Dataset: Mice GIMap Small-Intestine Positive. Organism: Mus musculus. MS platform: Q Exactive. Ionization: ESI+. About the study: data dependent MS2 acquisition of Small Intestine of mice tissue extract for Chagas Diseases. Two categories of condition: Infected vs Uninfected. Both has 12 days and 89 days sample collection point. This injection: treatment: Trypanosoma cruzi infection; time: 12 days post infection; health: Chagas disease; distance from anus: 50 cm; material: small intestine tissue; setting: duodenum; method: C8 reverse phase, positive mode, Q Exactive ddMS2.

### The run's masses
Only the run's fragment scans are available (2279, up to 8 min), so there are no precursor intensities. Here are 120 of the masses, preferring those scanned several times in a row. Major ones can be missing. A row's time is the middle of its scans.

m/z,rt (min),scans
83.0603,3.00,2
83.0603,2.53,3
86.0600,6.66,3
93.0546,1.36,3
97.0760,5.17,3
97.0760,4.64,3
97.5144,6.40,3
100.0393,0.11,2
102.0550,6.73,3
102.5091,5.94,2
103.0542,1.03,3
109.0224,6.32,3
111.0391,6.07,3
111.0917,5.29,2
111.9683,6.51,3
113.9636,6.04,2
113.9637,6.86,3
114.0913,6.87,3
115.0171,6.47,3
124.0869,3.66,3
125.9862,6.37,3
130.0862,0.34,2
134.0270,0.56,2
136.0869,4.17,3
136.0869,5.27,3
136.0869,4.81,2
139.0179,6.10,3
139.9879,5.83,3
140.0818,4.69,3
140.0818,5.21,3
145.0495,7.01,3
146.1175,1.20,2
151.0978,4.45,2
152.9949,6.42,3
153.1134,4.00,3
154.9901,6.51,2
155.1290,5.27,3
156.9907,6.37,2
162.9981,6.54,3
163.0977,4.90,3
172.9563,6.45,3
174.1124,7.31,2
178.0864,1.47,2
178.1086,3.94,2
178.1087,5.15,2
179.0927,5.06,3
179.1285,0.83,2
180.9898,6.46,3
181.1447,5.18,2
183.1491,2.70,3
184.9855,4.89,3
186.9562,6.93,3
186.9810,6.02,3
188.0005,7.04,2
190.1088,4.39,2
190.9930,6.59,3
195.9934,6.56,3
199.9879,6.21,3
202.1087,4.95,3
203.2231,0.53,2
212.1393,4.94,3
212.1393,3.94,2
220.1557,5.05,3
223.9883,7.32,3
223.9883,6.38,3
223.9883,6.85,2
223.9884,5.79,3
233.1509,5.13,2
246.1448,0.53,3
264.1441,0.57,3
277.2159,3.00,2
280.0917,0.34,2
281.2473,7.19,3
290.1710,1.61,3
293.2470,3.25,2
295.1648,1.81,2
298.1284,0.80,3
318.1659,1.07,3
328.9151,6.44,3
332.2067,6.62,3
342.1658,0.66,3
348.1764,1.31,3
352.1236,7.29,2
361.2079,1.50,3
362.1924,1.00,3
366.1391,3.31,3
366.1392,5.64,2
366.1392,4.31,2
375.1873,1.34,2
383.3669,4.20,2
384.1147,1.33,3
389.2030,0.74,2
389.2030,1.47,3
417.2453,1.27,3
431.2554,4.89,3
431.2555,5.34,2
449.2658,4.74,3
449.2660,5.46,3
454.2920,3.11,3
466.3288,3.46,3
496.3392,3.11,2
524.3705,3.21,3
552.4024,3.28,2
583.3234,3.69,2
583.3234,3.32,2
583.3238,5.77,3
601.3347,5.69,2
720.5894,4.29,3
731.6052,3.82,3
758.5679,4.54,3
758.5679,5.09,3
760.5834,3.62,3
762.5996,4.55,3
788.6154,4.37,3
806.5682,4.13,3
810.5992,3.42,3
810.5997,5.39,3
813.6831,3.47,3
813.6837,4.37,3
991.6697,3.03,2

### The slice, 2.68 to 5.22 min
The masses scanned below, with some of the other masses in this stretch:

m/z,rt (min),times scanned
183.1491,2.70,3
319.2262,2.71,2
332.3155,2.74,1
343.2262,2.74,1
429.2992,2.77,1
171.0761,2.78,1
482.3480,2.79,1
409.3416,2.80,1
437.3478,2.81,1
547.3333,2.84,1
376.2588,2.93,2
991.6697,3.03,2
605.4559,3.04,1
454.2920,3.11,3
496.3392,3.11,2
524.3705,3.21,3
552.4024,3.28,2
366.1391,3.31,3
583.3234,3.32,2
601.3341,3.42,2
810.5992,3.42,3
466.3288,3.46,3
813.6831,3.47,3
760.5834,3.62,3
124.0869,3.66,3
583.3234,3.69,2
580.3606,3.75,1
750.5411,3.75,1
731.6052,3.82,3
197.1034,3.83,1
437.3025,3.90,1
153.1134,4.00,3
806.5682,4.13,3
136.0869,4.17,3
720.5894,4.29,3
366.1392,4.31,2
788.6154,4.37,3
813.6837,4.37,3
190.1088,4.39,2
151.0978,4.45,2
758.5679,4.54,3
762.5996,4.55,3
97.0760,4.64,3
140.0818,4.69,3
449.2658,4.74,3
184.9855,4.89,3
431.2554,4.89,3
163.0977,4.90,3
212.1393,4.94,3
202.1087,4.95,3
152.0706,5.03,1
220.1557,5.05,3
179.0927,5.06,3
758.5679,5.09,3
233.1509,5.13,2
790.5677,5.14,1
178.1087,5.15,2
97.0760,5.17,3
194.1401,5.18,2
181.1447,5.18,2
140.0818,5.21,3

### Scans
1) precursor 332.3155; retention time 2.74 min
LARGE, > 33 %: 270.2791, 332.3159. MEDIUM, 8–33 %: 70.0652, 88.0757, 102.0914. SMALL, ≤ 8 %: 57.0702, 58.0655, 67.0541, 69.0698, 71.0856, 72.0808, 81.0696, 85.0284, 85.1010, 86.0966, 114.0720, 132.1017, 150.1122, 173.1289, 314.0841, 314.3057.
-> Ion formula C19H42NO3+; adduct and structure open. Likely class: Organonitrogen compounds.
Fragment ions: m/z 332.3159 precursor; m/z 314.3057 C19H40NO2+ (loss of H2O); m/z 270.2791 C17H36NO+ (loss of C2H6O2); m/z 102.0914 C5H12NO+; m/z 88.0757 C4H10NO+; m/z 86.0966 C5H12N+; m/z 85.0284 C4H5O2+; m/z 72.0808 C4H10N+; m/z 71.0856 C5H11+; m/z 70.0652 C4H8N+; m/z 58.0655 C3H8N+; m/z 57.0702 C4H9+

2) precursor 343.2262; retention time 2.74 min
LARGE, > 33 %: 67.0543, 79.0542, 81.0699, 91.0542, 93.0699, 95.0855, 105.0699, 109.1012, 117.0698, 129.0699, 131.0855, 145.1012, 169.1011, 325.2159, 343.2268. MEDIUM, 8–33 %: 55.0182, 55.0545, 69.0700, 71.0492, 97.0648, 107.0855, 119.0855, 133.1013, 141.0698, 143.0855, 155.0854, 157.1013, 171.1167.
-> Ion formula C22H31O3+; adduct and structure open.
Fragment ions: m/z 343.2268 precursor; m/z 325.2159 C22H29O2+ (loss of H2O); m/z 171.1167 C13H15+ (loss of C9H16O3); m/z 169.1011 C13H13+ (loss of C9H18O3); m/z 157.1013 C12H13+ (loss of C10H18O3); m/z 155.0854 C12H11+ (loss of C10H20O3); m/z 145.1012 C11H13+ (loss of C11H18O3); m/z 143.0855 C11H11+; m/z 141.0698 C11H9+; m/z 133.1013 C10H13+; m/z 131.0855 C10H11+; m/z 129.0699 C10H9+; m/z 119.0855 C9H11+; m/z 117.0698 C9H9+; m/z 109.1012 C8H13+; m/z 107.0855 C8H11+; m/z 105.0699 C8H9+; m/z 97.0648 C6H9O+; m/z 95.0855 C7H11+; m/z 93.0699 C7H9+; m/z 91.0542 C7H7+; m/z 81.0699 C6H9+; m/z 79.0542 C6H7+; m/z 71.0492 C4H7O+; m/z 69.0700 C5H9+; m/z 67.0543 C5H7+; m/z 55.0545 C4H7+; m/z 55.0182 C3H3O+

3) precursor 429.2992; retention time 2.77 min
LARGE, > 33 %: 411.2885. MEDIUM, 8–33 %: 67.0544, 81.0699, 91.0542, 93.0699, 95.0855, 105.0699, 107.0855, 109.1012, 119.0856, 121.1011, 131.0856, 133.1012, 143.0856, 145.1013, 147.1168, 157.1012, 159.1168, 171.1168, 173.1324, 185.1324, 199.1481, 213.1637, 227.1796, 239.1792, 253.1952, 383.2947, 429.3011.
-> Ion formula C27H41O4+; adduct and structure open. Likely class: Steroids and steroid derivatives.
Fragment ions: m/z 429.3011 precursor; m/z 411.2885 C27H39O3+ (loss of H2O); m/z 383.2947 C26H39O2+ (loss of CH2O2); m/z 253.1952 C19H25+ (loss of C8H16O4); m/z 239.1792 C18H23+ (loss of C9H18O4); m/z 227.1796 C17H23+; m/z 213.1637 C16H21+; m/z 199.1481 C15H19+; m/z 185.1324 C14H17+; m/z 173.1324 C13H17+; m/z 171.1168 C13H15+; m/z 159.1168 C12H15+; m/z 157.1012 C12H13+; m/z 147.1168 C11H15+; m/z 145.1013 C11H13+; m/z 143.0856 C11H11+; m/z 133.1012 C10H13+; m/z 131.0856 C10H11+; m/z 121.1011 C9H13+; m/z 119.0856 C9H11+; m/z 109.1012 C8H13+; m/z 107.0855 C8H11+; m/z 105.0699 C8H9+; m/z 95.0855 C7H11+; m/z 93.0699 C7H9+; m/z 91.0542 C7H7+; m/z 81.0699 C6H9+; m/z 67.0544 C5H7+

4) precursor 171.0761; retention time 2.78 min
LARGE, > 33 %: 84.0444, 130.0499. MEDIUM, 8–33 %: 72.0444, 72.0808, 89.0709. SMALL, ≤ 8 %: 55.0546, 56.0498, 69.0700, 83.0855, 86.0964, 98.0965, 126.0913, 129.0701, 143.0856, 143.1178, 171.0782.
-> Ion formula C7H11N2O3+; adduct and structure open. Likely class: Carboxylic acids and derivatives.
Fragment ions: m/z 171.0782 precursor; m/z 130.0499 C5H8NO3+ (loss of C2H3N); m/z 89.0709 C3H9N2O+ (loss of C4H2O2); m/z 84.0444 C4H6NO+ (loss of C3H5NO2); m/z 83.0855 C6H11+ (loss of CN2O3); m/z 72.0808 C4H10N+ (loss of C3HNO3); m/z 72.0444 C3H6NO+ (loss of C4H5NO2); m/z 55.0546 C4H7+ (loss of C3H4N2O3)

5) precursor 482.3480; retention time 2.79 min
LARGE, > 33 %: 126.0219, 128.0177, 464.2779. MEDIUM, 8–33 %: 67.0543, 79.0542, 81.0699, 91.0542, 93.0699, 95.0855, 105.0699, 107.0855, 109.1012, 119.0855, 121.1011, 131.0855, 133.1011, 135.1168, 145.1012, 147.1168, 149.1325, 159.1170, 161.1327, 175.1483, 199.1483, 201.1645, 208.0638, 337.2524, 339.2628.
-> Likely formula C27H44O6 ([M+NH4]+, ion C27H48NO6+). Likely class: Steroids and steroid derivatives.
Fragment ions: m/z 337.2524 C24H33O+; m/z 201.1645 C15H21+; m/z 199.1483 C15H19+; m/z 175.1483 C13H19+; m/z 161.1327 C12H17+; m/z 159.1170 C12H15+; m/z 149.1325 C11H17+; m/z 147.1168 C11H15+; m/z 145.1012 C11H13+; m/z 135.1168 C10H15+; m/z 133.1011 C10H13+; m/z 131.0855 C10H11+; m/z 121.1011 C9H13+; m/z 119.0855 C9H11+; m/z 109.1012 C8H13+; m/z 107.0855 C8H11+; m/z 105.0699 C8H9+; m/z 95.0855 C7H11+; m/z 93.0699 C7H9+; m/z 91.0542 C7H7+; m/z 81.0699 C6H9+; m/z 79.0542 C6H7+; m/z 67.0543 C5H7+

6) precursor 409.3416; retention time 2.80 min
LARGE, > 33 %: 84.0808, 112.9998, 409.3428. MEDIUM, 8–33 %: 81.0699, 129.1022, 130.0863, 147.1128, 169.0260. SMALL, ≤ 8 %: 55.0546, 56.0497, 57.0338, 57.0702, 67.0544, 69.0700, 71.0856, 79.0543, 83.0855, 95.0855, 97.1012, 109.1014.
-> [M+H]+ of FA 18:2 amide of lysine, C24H44N2O3; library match, given at the level the spectrum supports.
Fragment ions: m/z 409.3428 precursor; m/z 147.1128 C6H15N2O2+; m/z 130.0863 C6H12NO2+; m/z 129.1022 C6H13N2O+; m/z 109.1014 C8H13+; m/z 97.1012 C7H13+; m/z 95.0855 C7H11+; m/z 84.0808 C5H10N+; m/z 83.0855 C6H11+; m/z 81.0699 C6H9+; m/z 79.0543 C6H7+; m/z 69.0700 C5H9+; m/z 67.0544 C5H7+; m/z 56.0497 C3H6N+; m/z 55.0546 C4H7+

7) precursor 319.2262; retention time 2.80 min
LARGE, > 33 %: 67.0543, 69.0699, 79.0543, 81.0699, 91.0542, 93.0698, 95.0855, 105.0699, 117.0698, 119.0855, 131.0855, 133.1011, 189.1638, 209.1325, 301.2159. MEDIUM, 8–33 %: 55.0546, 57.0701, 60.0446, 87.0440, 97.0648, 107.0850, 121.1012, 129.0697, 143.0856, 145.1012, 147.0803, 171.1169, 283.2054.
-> The ion is best explained as C20H31O3+.
Fragment ions: m/z 301.2159 C20H29O2+ (loss of H2O); m/z 283.2054 C20H27O+ (loss of 2 H2O); m/z 189.1638 C14H21+ (loss of C6H10O3); m/z 171.1169 C13H15+ (loss of C7H16O3); m/z 147.0803 C10H11O+ (loss of C10H20O2); m/z 145.1012 C11H13+ (loss of C9H18O3); m/z 143.0856 C11H11+ (loss of C9H20O3); m/z 133.1011 C10H13+ (loss of C10H18O3); m/z 131.0855 C10H11+ (loss of C10H20O3); m/z 129.0697 C10H9+ (loss of C10H22O3); m/z 121.1012 C9H13+ (loss of C11H18O3); m/z 119.0855 C9H11+; m/z 117.0698 C9H9+; m/z 107.0850 C8H11+; m/z 105.0699 C8H9+; m/z 97.0648 C6H9O+; m/z 95.0855 C7H11+; m/z 93.0698 C7H9+; m/z 91.0542 C7H7+; m/z 87.0440 C4H7O2+; m/z 81.0699 C6H9+; m/z 79.0543 C6H7+; m/z 69.0699 C5H9+; m/z 67.0543 C5H7+; m/z 57.0701 C4H9+; m/z 55.0546 C4H7+

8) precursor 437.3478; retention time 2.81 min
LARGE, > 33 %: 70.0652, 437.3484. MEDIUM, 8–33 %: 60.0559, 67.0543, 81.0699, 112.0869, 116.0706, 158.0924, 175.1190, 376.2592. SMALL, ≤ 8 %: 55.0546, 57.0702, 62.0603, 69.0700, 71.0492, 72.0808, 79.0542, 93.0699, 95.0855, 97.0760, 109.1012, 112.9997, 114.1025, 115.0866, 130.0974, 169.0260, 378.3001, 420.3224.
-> FA 18:2 amide of arginine, C24H44N4O3, [M+H]+ (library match).
Fragment ions: m/z 437.3484 precursor; m/z 420.3224 C24H42N3O3+ (loss of NH3); m/z 378.3001 C23H40NO3+ (loss of CH5N3); m/z 175.1190 C6H15N4O2+; m/z 158.0924 C6H12N3O2+; m/z 130.0974 C5H12N3O+; m/z 116.0706 C5H10NO2+; m/z 115.0866 C5H11N2O+; m/z 114.1025 C5H12N3+; m/z 112.0869 C5H10N3+; m/z 109.1012 C8H13+; m/z 97.0760 C5H9N2+; m/z 95.0855 C7H11+; m/z 93.0699 C7H9+; m/z 81.0699 C6H9+; m/z 79.0542 C6H7+; m/z 72.0808 C4H10N+; m/z 71.0492 C4H7O+; m/z 70.0652 C4H8N+; m/z 69.0700 C5H9+; m/z 67.0543 C5H7+; m/z 57.0702 C4H9+; m/z 55.0546 C4H7+

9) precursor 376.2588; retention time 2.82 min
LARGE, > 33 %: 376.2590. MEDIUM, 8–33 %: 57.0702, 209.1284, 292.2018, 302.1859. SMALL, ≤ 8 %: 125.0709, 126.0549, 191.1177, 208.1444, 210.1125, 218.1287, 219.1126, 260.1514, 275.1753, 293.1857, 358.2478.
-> Ion formula C21H34N3O3+; adduct and structure open. Likely class: Benzene and substituted derivatives.
Fragment ions: m/z 376.2590 precursor; m/z 302.1859 C17H24N3O2+ (loss of C4H10O); m/z 293.1857 C16H25N2O3+ (loss of C5H9N); m/z 292.2018 C16H26N3O2+ (loss of C5H8O); m/z 275.1753 C16H23N2O2+ (loss of C5H11NO); m/z 219.1126 C12H15N2O2+ (loss of C9H19NO); m/z 218.1287 C12H16N3O+ (loss of C9H18O2); m/z 209.1284 C11H17N2O2+ (loss of C10H17NO); m/z 208.1444 C11H18N3O+ (loss of C10H16O2); m/z 126.0549 C6H8NO2+; m/z 125.0709 C6H9N2O+; m/z 57.0702 C4H9+

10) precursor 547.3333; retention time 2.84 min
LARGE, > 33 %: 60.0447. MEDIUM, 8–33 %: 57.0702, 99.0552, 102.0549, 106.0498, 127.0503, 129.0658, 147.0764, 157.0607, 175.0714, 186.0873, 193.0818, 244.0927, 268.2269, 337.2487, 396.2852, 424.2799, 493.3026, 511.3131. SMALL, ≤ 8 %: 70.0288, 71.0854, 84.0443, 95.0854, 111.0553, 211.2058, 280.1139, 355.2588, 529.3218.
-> Likely formula C25H46N4O9 ([M+H]+, ion C25H47N4O9+). Likely class: Polypeptides.
Fragment ions: m/z 529.3218 C25H45N4O8+ (loss of H2O); m/z 511.3131 C25H43N4O7+ (loss of 2 H2O); m/z 493.3026 C25H41N4O6+ (loss of 3 H2O); m/z 424.2799 C22H38N3O5+ (loss of C3H9NO4); m/z 396.2852 C21H38N3O4+ (loss of C4H9NO5); m/z 355.2588 C19H35N2O4+ (loss of C6H12N2O5); m/z 337.2487 C19H33N2O3+; m/z 280.1139 C9H18N3O7+; m/z 268.2269 C16H30NO2+; m/z 244.0927 C9H14N3O5+; m/z 211.2058 C14H27O+; m/z 193.0818 C6H13N2O5+; m/z 186.0873 C7H12N3O3+; m/z 175.0714 C6H11N2O4+; m/z 157.0607 C6H9N2O3+; m/z 147.0764 C5H11N2O3+; m/z 129.0658 C5H9N2O2+; m/z 127.0503 C5H7N2O2+; m/z 111.0553 C5H7N2O+; m/z 106.0498 C3H8NO3+; m/z 102.0549 C4H8NO2+; m/z 99.0552 C4H7N2O+; m/z 95.0854 C7H11+; m/z 84.0443 C4H6NO+; m/z 71.0854 C5H11+; m/z 70.0288 C3H4NO+; m/z 60.0447 C2H6NO+; m/z 57.0702 C4H9+
Structure candidates for C25H46N4O9 [M+H]+, most likely first: CCCCCCCCCCCCCC(=O)NCC(=O)NC(CO)C(=O)NC(CO)C(=O)NC(CO)C(=O)O (in silico), p=0.15; something else, p=0.85

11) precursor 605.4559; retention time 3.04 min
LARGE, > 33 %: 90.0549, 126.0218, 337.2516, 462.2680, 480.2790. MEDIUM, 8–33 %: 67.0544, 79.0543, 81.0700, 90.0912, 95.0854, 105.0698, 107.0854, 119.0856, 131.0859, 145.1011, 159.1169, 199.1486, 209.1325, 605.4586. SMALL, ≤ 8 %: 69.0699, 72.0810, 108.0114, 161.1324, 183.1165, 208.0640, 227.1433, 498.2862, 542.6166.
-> Tentative composition C40H61O4+. This scan alone may not settle the call. Much of the strong signal is not assigned to this ion.

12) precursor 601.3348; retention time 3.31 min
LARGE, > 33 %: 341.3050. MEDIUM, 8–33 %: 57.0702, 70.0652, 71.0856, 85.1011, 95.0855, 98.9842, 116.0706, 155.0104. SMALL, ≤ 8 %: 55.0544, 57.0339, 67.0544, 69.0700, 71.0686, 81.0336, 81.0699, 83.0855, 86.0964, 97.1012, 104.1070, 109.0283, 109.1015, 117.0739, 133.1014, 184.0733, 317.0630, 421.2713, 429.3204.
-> By mass alone: 116.0706 C5H10NO2+, 109.1015 C8H13+, 104.1070 C5H14NO+, 95.0855 C7H11+, 86.0964 C5H12N+, 85.1011 C6H13+, 81.0699 C6H9+, 81.0336 C5H5O+, 71.0856 C5H11+, 70.0652 C4H8N+, 69.0700 C5H9+, 67.0544 C5H7+, 57.0702 C4H9+, 57.0339 C3H5O+. No confident formula. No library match.

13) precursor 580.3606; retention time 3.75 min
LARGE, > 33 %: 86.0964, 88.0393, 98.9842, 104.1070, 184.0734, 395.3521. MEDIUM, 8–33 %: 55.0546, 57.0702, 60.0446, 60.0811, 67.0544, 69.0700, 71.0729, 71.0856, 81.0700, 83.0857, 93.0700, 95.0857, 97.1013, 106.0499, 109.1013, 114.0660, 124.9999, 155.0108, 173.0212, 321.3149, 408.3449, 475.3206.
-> A weak lead: LPS 22:1, C28H54NO9P, [M+H]+.
Fragment ions: m/z 395.3521 C25H47O3+ (loss of C3H8NO6P); m/z 321.3149 C22H41O+; m/z 184.0734 C5H15NO4P+; m/z 173.0212 C3H10O6P+; m/z 155.0108 C3H8O5P+; m/z 124.9999 C2H6O4P+; m/z 109.1013 C8H13+; m/z 106.0499 C3H8NO3+; m/z 104.1070 C5H14NO+; m/z 98.9842 H4O4P+; m/z 97.1013 C7H13+; m/z 95.0857 C7H11+; m/z 93.0700 C7H9+; m/z 88.0393 C3H6NO2+; m/z 86.0964 C5H12N+; m/z 83.0857 C6H11+; m/z 81.0700 C6H9+; m/z 71.0856 C5H11+; m/z 69.0700 C5H9+; m/z 67.0544 C5H7+; m/z 60.0811 C3H10N+; m/z 60.0446 C2H6NO+; m/z 57.0702 C4H9+; m/z 55.0546 C4H7+

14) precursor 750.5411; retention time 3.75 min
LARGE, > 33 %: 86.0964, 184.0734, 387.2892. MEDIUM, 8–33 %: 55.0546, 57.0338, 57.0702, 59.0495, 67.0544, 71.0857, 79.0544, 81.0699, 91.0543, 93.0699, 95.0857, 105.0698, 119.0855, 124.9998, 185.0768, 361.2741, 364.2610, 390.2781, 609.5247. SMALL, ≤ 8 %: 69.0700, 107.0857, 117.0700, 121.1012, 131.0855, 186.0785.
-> Tentative composition C43H77NO7P+. This scan alone may not settle the call.
Fragment ions: m/z 609.5247 C41H69O3+ (loss of C2H8NO4P); m/z 387.2892 C25H39O3+; m/z 364.2610 C18H39NO4P+; m/z 361.2741 C23H37O3+; m/z 184.0734 C5H15NO4P+; m/z 131.0855 C10H11+; m/z 124.9998 C2H6O4P+; m/z 121.1012 C9H13+; m/z 119.0855 C9H11+; m/z 117.0700 C9H9+; m/z 107.0857 C8H11+; m/z 105.0698 C8H9+; m/z 95.0857 C7H11+; m/z 93.0699 C7H9+; m/z 91.0543 C7H7+; m/z 86.0964 C5H12N+; m/z 81.0699 C6H9+; m/z 79.0544 C6H7+; m/z 71.0857 C5H11+; m/z 69.0700 C5H9+; m/z 67.0544 C5H7+; m/z 59.0495 C3H7O+; m/z 57.0702 C4H9+; m/z 57.0338 C3H5O+; m/z 55.0546 C4H7+

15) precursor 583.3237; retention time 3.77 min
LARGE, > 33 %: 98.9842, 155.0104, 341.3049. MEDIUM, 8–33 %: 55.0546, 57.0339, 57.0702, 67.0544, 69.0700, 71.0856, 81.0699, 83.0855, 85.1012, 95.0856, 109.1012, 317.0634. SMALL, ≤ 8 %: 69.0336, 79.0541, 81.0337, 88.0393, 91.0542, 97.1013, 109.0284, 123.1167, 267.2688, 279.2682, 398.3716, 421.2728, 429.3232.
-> Likely the lipid LPI 18:0 (C27H53O12P, [M+H-H2O]+).
Fragment ions: m/z 421.2728 C21H42O6P+ (loss of C6H10O5); m/z 341.3049 C21H41O3+; m/z 317.0634 C9H18O10P+; m/z 267.2688 C18H35O+; m/z 155.0104 C3H8O5P+; m/z 109.1012 C8H13+; m/z 109.0284 C6H5O2+; m/z 98.9842 H4O4P+; m/z 97.1013 C7H13+; m/z 95.0856 C7H11+; m/z 85.1012 C6H13+; m/z 83.0855 C6H11+; m/z 81.0699 C6H9+; m/z 81.0337 C5H5O+; m/z 71.0856 C5H11+; m/z 69.0700 C5H9+; m/z 67.0544 C5H7+; m/z 57.0702 C4H9+; m/z 57.0339 C3H5O+; m/z 55.0546 C4H7+

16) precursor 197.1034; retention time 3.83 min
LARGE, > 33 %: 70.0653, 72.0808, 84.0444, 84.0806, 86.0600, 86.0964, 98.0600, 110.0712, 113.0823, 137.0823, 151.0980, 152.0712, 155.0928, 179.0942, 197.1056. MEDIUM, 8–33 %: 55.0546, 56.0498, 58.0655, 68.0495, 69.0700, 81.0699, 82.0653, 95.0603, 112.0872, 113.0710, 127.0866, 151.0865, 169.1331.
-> Tentative composition C8H13N4O2+. This scan alone may not settle the call.
Fragment ions: m/z 197.1056 precursor; m/z 155.0928 C6H11N4O+ (loss of C2H2O); m/z 151.0980 C7H11N4+ (loss of CH2O2); m/z 137.0823 C6H9N4+ (loss of C2H4O2); m/z 127.0866 C6H11N2O+ (loss of C2H2N2O); m/z 113.0823 C4H9N4+ (loss of C4H4O2); m/z 113.0710 C5H9N2O+ (loss of C3H4N2O); m/z 112.0872 C5H10N3+ (loss of C3H3NO2); m/z 110.0712 C5H8N3+ (loss of C3H5NO2); m/z 98.0600 C5H8NO+ (loss of C3H5N3O); m/z 95.0603 C5H7N2+ (loss of C3H6N2O2); m/z 86.0964 C5H12N+ (loss of C3HN3O2); m/z 86.0600 C4H8NO+ (loss of C4H5N3O); m/z 84.0806 C5H10N+ (loss of C3H3N3O2); m/z 84.0444 C4H6NO+ (loss of C4H7N3O); m/z 82.0653 C5H8N+ (loss of C3H5N3O2); m/z 81.0699 C6H9+ (loss of C2H4N4O2); m/z 72.0808 C4H10N+ (loss of C4H3N3O2); m/z 70.0653 C4H8N+ (loss of C4H5N3O2); m/z 69.0700 C5H9+ (loss of C3H4N4O2); m/z 68.0495 C4H6N+ (loss of C4H7N3O2); m/z 58.0655 C3H8N+ (loss of C5H5N3O2); m/z 56.0498 C3H6N+ (loss of C5H7N3O2); m/z 55.0546 C4H7+ (loss of C4H6N4O2)

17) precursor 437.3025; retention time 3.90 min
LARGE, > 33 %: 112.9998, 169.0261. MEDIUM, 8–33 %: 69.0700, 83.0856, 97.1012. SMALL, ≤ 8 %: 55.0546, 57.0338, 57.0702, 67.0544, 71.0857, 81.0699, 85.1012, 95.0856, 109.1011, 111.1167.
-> Likely formula C22H45O6P ([M+H]+, ion C22H46O6P+).
Fragment ions: m/z 169.0261 C4H10O5P+; m/z 112.9998 CH6O4P+; m/z 97.1012 C7H13+; m/z 95.0856 C7H11+; m/z 83.0856 C6H11+; m/z 81.0699 C6H9+; m/z 69.0700 C5H9+; m/z 57.0702 C4H9+; m/z 57.0338 C3H5O+; m/z 55.0546 C4H7+
Structure candidates for C22H45O6P [M+H]+, most likely first: CCCCCCCCC=CCCCCCCCCOCC(O)COP(=O)(O)OC (in silico), p=0.18; something else, p=0.82

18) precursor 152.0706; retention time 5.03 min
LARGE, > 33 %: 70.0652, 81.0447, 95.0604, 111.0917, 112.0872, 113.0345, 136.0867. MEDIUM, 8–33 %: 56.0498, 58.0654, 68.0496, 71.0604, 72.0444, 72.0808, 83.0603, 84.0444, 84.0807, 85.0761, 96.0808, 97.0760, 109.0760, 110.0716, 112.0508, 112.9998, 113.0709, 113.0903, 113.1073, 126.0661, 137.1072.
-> Tentative composition C8H10NO2+. The call may need more than this one scan. Much of the strong signal is not assigned to this ion.

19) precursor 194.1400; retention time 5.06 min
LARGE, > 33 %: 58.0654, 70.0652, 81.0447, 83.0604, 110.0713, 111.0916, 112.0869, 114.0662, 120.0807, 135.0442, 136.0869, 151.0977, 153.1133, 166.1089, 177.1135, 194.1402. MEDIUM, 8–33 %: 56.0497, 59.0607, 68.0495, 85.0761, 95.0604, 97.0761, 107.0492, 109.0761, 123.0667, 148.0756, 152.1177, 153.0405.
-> Tentative composition C9H16N5+.
Fragment ions: m/z 194.1402 precursor; m/z 166.1089 C7H12N5+ (loss of C2H4); m/z 153.1133 C7H13N4+ (loss of C2H3N); m/z 152.1177 C8H14N3+ (loss of CH2N2); m/z 151.0977 C7H11N4+ (loss of C2H5N); m/z 136.0869 C7H10N3+ (loss of C2H6N2); m/z 123.0667 C5H7N4+ (loss of C4H9N); m/z 112.0869 C5H10N3+ (loss of C4H6N2); m/z 111.0916 C6H11N2+ (loss of C3H5N3); m/z 110.0713 C5H8N3+ (loss of C4H8N2); m/z 109.0761 C6H9N2+ (loss of C3H7N3); m/z 97.0761 C5H9N2+ (loss of C4H7N3); m/z 95.0604 C5H7N2+ (loss of C4H9N3); m/z 85.0761 C4H9N2+ (loss of C5H7N3); m/z 83.0604 C4H7N2+ (loss of C5H9N3); m/z 81.0447 C4H5N2+ (loss of C5H11N3); m/z 70.0652 C4H8N+ (loss of C5H8N4); m/z 68.0495 C4H6N+ (loss of C5H10N4); m/z 59.0607 C2H7N2+ (loss of C7H9N3); m/z 58.0654 C3H8N+ (loss of C6H8N4); m/z 56.0497 C3H6N+ (loss of C6H10N4)

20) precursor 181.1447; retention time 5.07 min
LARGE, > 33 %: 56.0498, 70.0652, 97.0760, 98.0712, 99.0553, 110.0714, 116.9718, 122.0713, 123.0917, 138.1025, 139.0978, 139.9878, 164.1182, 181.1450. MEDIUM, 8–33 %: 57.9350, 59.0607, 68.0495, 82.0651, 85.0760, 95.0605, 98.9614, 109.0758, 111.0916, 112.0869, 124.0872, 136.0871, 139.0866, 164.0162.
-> Tentative composition C9H17N4+.
Fragment ions: m/z 181.1450 precursor; m/z 164.1182 C9H14N3+ (loss of NH3); m/z 139.0978 C6H11N4+ (loss of C3H6); m/z 138.1025 C7H12N3+ (loss of C2H5N); m/z 136.0871 C7H10N3+ (loss of C2H7N); m/z 124.0872 C6H10N3+ (loss of C3H7N); m/z 123.0917 C7H11N2+ (loss of C2H6N2); m/z 122.0713 C6H8N3+ (loss of C3H9N); m/z 112.0869 C5H10N3+ (loss of C4H7N); m/z 111.0916 C6H11N2+ (loss of C3H6N2); m/z 110.0714 C5H8N3+ (loss of C4H9N); m/z 109.0758 C6H9N2+ (loss of C3H8N2); m/z 98.0712 C4H8N3+ (loss of C5H9N); m/z 97.0760 C5H9N2+ (loss of C4H8N2); m/z 95.0605 C5H7N2+ (loss of C4H10N2); m/z 85.0760 C4H9N2+ (loss of C5H8N2); m/z 82.0651 C5H8N+ (loss of C4H9N3); m/z 70.0652 C4H8N+ (loss of C5H9N3); m/z 68.0495 C4H6N+ (loss of C5H11N3); m/z 59.0607 C2H7N2+ (loss of C7H10N2); m/z 56.0498 C3H6N+ (loss of C6H11N3)

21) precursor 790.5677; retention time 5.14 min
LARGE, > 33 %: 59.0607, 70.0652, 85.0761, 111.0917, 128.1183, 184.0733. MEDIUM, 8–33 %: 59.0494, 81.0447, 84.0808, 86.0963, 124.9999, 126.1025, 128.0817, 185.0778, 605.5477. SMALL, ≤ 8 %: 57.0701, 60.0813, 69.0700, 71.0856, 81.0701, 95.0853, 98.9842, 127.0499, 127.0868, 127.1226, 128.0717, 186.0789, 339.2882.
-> Tentative composition C44H82NNaO7P+. Another ion of the same compound would help confirm this.

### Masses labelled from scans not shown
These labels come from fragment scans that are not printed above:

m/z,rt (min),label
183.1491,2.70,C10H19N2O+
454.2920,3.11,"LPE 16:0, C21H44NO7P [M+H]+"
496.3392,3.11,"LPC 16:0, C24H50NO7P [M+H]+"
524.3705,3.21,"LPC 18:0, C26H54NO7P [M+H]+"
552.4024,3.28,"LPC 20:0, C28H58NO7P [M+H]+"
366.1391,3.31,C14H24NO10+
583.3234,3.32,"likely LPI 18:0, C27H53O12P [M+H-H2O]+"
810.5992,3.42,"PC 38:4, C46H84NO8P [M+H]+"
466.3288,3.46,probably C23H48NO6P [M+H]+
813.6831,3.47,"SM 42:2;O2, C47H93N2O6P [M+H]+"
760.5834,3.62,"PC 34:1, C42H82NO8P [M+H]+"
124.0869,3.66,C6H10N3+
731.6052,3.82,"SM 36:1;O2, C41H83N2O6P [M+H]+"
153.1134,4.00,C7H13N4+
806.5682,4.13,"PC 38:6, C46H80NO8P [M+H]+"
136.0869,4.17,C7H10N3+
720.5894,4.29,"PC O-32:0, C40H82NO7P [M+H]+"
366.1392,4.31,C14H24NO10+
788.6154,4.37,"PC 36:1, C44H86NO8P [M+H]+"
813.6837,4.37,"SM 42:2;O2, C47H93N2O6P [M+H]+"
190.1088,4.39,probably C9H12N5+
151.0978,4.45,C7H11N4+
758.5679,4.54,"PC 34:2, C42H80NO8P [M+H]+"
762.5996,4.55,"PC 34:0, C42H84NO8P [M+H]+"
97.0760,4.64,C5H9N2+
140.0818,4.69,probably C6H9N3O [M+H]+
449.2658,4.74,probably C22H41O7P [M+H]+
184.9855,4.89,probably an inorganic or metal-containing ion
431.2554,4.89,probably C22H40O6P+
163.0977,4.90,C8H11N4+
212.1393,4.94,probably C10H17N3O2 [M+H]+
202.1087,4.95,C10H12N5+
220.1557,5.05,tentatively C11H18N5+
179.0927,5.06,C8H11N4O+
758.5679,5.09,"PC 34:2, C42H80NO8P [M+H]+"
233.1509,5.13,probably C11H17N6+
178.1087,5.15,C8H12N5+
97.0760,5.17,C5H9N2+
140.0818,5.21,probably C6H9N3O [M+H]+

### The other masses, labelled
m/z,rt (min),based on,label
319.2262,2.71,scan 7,C20H31O3+
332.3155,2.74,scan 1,C19H42NO3+
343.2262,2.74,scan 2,C22H31O3+
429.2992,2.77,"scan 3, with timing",probably [M+H-2H2O]+ of the molecule that gives 482.3480 (C27H44O6)
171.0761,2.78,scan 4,C7H11N2O3+
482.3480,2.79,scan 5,probably C27H44O6 [M+NH4]+
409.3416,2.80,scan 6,"putatively FA 18:2 amide of lysine, C24H44N2O3 [M+H]+"
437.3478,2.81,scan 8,"putatively FA 18:2 amide of arginine, C24H44N4O3 [M+H]+"
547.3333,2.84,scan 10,probably C25H46N4O9 [M+H]+
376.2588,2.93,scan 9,C21H34N3O3+
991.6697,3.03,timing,probably [2M+H]+ of the molecule that gives 496.3392 (LPC 16:0)
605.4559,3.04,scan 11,tentatively C40H61O4+ (the spectrum may be mixed)
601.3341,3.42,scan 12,unknown
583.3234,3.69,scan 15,"likely LPI 18:0, C27H53O12P [M+H-H2O]+"
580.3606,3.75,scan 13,"tentatively LPS 22:1, C28H54NO9P [M+H]+"
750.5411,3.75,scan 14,tentatively C43H77NO7P+
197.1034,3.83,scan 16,tentatively C8H13N4O2+
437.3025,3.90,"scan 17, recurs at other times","probably C22H45O6P [M+H]+ (perhaps background, or a peak's tail)"
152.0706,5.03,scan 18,tentatively C8H10NO2+ (the spectrum may be mixed)
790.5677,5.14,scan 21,tentatively C44H82NNaO7P+
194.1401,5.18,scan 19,tentatively C9H16N5+
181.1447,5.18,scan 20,tentatively C9H17N4+

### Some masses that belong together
- At 2.79 min, 2 masses probably come from one molecule, C27H44O6: 482.3480 [M+NH4]+ and 429.2992 [M+H-2H2O]+.
- At 3.11 min, 2 masses probably come from one molecule, LPC 16:0 (C24H50NO7P): 496.3392 [M+H]+ and 991.6697 [2M+H]+.